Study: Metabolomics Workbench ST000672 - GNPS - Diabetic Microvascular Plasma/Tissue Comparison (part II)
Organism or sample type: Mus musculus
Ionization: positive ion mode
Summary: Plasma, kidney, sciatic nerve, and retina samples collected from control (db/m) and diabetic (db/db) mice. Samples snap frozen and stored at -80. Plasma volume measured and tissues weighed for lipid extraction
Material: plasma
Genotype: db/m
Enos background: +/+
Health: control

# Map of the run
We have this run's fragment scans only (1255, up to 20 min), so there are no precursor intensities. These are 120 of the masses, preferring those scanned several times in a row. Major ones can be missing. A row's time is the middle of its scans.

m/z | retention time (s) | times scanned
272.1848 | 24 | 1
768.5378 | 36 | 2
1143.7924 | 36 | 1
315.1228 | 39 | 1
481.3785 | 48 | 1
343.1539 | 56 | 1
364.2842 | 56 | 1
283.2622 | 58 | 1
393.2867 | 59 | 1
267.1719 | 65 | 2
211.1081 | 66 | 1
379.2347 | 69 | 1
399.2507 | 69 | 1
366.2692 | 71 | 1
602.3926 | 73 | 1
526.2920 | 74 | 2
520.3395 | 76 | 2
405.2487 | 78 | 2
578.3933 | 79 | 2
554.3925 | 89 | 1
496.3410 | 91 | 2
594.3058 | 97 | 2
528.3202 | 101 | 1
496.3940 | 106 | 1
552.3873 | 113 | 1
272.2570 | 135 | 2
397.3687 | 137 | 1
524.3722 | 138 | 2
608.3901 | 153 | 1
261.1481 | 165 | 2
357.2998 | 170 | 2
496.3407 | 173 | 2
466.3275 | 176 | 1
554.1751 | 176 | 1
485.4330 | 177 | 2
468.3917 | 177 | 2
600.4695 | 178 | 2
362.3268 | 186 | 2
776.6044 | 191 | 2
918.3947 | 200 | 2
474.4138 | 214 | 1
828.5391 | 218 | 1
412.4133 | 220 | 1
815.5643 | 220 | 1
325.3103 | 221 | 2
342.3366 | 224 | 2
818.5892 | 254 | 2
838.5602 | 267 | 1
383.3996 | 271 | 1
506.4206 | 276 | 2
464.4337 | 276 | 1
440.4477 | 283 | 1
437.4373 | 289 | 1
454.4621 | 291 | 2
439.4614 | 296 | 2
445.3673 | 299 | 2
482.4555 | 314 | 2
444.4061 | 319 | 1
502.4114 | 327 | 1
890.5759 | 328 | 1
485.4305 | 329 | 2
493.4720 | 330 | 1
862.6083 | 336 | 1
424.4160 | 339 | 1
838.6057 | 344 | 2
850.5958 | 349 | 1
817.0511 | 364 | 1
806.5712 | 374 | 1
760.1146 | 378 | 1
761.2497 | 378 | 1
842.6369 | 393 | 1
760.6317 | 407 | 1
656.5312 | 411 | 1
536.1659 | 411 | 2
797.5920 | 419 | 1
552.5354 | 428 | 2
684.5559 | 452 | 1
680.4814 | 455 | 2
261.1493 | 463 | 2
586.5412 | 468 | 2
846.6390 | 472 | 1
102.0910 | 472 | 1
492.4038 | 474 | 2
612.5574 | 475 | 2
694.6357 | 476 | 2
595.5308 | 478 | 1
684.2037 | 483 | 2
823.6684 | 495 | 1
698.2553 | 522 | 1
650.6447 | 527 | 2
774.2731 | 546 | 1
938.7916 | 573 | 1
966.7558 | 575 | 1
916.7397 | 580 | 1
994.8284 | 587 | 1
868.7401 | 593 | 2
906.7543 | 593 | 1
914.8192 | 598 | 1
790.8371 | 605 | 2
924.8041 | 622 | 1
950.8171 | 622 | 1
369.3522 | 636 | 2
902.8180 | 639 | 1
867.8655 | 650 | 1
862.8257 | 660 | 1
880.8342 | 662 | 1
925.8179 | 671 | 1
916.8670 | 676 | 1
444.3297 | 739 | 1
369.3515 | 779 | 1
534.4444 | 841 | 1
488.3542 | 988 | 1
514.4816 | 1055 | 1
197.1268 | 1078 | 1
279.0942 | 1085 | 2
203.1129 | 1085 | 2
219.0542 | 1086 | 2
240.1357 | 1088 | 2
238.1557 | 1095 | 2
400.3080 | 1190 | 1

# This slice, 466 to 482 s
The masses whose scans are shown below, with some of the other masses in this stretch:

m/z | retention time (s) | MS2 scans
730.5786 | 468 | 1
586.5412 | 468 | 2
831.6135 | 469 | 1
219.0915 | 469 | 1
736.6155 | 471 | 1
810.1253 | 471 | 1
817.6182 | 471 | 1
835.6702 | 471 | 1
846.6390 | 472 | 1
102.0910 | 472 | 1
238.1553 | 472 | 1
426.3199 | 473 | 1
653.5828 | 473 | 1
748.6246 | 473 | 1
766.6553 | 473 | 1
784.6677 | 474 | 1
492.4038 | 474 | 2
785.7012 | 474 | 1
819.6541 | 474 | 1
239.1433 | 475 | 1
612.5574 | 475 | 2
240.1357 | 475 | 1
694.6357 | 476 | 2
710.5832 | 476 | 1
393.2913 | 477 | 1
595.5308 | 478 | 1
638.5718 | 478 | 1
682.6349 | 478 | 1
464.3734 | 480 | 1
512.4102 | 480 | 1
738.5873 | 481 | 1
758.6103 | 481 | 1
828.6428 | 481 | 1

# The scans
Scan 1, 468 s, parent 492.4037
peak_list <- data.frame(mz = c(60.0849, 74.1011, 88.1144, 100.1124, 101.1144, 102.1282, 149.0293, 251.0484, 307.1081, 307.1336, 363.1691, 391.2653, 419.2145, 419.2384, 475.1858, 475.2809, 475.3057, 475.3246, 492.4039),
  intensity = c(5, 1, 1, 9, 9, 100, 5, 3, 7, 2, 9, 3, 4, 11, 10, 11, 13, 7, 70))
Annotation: Fragments with one fitting formula: 102.1282 C6H16N+, 100.1124 C6H14N+.

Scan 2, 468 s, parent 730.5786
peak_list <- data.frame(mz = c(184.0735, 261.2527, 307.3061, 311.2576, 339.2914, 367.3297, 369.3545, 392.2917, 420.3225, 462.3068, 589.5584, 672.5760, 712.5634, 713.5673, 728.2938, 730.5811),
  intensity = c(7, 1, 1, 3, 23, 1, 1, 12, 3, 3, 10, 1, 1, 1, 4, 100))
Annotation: Composition C41H81NO7P+; not identified further. Estimated probability 1.00.
Assigned peaks: 184.0735: C5H15NO4P+; 311.2576: C19H35O3+; 339.2914: C21H39O3+; 392.2917: C20H43NO4P+; 420.3225: C22H47NO4P+; 589.5584: C39H73O3+ (loss of C2H8NO4P); 712.5634: C41H79NO6P+ (loss of H2O); 730.5811: precursor

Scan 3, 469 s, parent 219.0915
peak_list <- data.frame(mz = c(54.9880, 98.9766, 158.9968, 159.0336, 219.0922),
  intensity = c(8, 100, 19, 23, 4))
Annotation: Reads as metal adduct ion. Estimated probability 0.71.

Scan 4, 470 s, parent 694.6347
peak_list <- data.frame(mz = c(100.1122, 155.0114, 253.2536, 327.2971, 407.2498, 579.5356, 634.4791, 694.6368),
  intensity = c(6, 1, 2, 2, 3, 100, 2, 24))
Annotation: Best ion formula, uncertain: C43H84NO5+. Estimated probability 0.70.
Assigned peaks: 100.1122: C6H14N+; 579.5356: C37H71O4+ (loss of C6H13NO); 694.6368: precursor

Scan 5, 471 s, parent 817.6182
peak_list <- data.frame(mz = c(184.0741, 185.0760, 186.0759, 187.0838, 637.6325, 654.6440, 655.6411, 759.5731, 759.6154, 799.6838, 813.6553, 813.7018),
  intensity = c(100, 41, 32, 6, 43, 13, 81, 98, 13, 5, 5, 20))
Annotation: Best ion formula, uncertain: C48H86N2O6P+. Estimated probability 0.74.
Assigned peaks: 184.0741: C5H15NO4P+; 187.0838: C4H16N2O4P+; 637.6325: C45H81O+ (loss of C3H5N2O5P); 759.5731: C46H80O6P+ (loss of C2H6N2); 759.6154: C46H84N2O4P+ (loss of C2H2O2)

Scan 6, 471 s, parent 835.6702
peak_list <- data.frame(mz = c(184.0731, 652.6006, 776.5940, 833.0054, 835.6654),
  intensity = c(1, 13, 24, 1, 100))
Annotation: Lipid SM 42:2;O2 (C47H93N2O6P, [M+Na]+); chains and positions are not fixed. Estimated probability 0.95.
Assigned peaks: 776.5940: C44H84NNaO6P+ (loss of C3H9N); 835.6654: precursor

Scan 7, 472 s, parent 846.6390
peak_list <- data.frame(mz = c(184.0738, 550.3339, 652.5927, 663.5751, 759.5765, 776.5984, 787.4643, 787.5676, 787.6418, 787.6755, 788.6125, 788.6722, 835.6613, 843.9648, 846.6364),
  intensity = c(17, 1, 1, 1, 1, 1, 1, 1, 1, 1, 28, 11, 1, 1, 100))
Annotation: Ion C50H89NO7P+, likely [M+H]+ of C50H88NO7P; structure open. Estimated probability 0.80.
Assigned peaks: 184.0738: C5H15NO4P+; 787.5676: C47H80O7P+ (loss of C3H9N); 788.6125: C48H85O6P+•; 846.6364: precursor

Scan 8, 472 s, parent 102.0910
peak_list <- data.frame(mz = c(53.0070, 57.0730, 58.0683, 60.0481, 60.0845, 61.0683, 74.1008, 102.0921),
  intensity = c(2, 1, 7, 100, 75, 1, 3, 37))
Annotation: Best ion formula, uncertain: C5H12NO+.

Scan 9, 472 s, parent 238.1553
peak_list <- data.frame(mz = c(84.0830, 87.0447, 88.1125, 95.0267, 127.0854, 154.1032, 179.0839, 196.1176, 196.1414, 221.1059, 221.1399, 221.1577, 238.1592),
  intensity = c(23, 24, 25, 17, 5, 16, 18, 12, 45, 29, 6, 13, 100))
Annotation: Fragments with one fitting formula: 88.1125 C5H14N+, 87.0447 C4H7O2+.

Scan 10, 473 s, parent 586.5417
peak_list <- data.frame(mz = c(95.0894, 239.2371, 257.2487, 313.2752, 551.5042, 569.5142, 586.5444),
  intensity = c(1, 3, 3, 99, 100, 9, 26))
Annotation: Level 3: DG 16:0_16:0 | C35H68O5 | [M+NH4]+.
Assigned peaks: 313.2752: C19H37O3+; 551.5042: C35H67O4+ (loss of H2O + NH3); 569.5142: C35H69O5+ (loss of NH3); 586.5444: precursor

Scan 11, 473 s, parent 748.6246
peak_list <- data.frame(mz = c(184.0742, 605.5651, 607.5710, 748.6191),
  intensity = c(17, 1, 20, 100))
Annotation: Ion C42H87NO7P+, likely [M+H]+ of C42H86NO7P; structure open. Estimated probability 0.74. Class: Glycerophospholipids.
Assigned peaks: 184.0742: C5H15NO4P+; 607.5710: C39H75O4+; 748.6191: precursor

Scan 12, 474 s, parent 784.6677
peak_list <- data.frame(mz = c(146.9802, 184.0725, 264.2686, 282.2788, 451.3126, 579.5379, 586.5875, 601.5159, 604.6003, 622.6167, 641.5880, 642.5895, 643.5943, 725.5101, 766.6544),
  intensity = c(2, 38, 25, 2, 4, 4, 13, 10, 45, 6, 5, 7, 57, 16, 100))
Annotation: Ion C46H90NO8+; neutral C46H89NO8, RDBE 3; structure open.
Assigned peaks: 264.2686: C18H34N+; 579.5379: C37H71O4+; 604.6003: C44H76+•; 622.6167: C40H80NO3+ (loss of C6H10O5); 641.5880: C43H77O3+; 766.6544: C46H88NO7+ (loss of H2O)

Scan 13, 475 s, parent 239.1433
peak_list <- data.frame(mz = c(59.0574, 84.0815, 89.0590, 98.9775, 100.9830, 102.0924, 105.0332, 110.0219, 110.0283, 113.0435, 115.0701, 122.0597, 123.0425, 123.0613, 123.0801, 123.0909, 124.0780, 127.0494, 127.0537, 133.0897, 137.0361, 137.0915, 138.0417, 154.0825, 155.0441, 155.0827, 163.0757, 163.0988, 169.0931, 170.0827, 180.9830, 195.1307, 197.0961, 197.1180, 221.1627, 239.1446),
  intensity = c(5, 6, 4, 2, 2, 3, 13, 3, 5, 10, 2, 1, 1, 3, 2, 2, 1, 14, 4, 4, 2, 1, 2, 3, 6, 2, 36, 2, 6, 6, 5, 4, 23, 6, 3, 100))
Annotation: Mass differences fit C3H6 to 197.0961. Fragments with one fitting formula: 102.0924 C5H12NO+, 89.0590 C4H9O2+.

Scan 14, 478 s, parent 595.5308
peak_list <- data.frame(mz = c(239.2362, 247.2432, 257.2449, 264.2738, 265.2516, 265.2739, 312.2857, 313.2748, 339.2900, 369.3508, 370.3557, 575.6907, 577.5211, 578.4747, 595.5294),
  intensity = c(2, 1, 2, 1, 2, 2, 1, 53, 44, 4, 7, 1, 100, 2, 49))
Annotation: Best ion formula, uncertain: C37H71O5+.
Assigned peaks: 313.2748: C19H37O3+; 339.2900: C21H39O3+; 577.5211: C37H69O4+ (loss of H2O); 595.5294: precursor

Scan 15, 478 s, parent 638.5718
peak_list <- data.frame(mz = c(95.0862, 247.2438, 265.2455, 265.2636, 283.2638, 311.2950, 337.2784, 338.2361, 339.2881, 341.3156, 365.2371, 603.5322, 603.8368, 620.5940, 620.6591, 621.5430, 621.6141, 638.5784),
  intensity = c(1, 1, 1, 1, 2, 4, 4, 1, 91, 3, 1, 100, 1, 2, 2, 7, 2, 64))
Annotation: Level 3: DG 18:1_18:1 | C39H72O5 | [M+NH4]+.
Assigned peaks: 311.2950: C20H39O2+; 638.5784: precursor

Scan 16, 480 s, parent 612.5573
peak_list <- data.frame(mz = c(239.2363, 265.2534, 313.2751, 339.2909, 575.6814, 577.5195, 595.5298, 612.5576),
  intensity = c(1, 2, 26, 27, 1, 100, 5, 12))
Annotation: [M+NH4]+ of DG 16:0_18:1, C37H70O5 (rule-based lipid annotation). Double-bond positions are not determined.
Assigned peaks: 313.2751: C19H37O3+; 339.2909: C21H39O3+; 577.5195: C37H69O4+ (loss of H2O + NH3); 595.5298: C37H71O5+ (loss of NH3); 612.5576: precursor

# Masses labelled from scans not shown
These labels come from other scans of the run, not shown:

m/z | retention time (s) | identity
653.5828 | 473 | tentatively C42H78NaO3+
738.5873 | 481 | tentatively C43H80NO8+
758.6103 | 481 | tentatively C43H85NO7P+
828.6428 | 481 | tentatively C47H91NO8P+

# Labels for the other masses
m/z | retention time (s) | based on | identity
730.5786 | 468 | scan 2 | C41H81NO7P+
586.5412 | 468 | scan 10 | DG 16:0_16:0, C35H68O5 [M+NH4]+
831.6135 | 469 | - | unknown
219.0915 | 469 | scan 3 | probably a metal adduct ion
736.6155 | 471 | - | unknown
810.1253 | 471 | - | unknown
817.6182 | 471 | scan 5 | tentatively C48H86N2O6P+
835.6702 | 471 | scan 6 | SM 42:2;O2, C47H93N2O6P [M+Na]+
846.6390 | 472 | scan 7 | probably C50H88NO7P [M+H]+
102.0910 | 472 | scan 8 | tentatively C5H12NO+
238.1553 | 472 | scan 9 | unknown
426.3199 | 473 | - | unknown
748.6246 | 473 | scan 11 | probably C42H86NO7P [M+H]+
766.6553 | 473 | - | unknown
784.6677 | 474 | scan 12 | C46H90NO8+
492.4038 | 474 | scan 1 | unknown
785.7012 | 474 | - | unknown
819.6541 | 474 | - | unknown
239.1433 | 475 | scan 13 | unknown
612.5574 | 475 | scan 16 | DG 16:0_18:1, C37H70O5 [M+NH4]+
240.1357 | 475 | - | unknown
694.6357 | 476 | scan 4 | tentatively C43H84NO5+
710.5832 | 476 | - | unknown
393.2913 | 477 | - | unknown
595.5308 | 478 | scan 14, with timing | probably [M+H]+ of the molecule that gives 612.5574 (DG 16:0_18:1)
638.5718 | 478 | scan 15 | DG 18:1_18:1, C39H72O5 [M+NH4]+
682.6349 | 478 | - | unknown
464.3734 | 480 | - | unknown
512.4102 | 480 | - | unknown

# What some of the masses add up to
- At 475 s, 2 masses probably come from one molecule, DG 16:0_18:1 (C37H70O5): 612.5574 [M+NH4]+ and 595.5308 [M+H]+.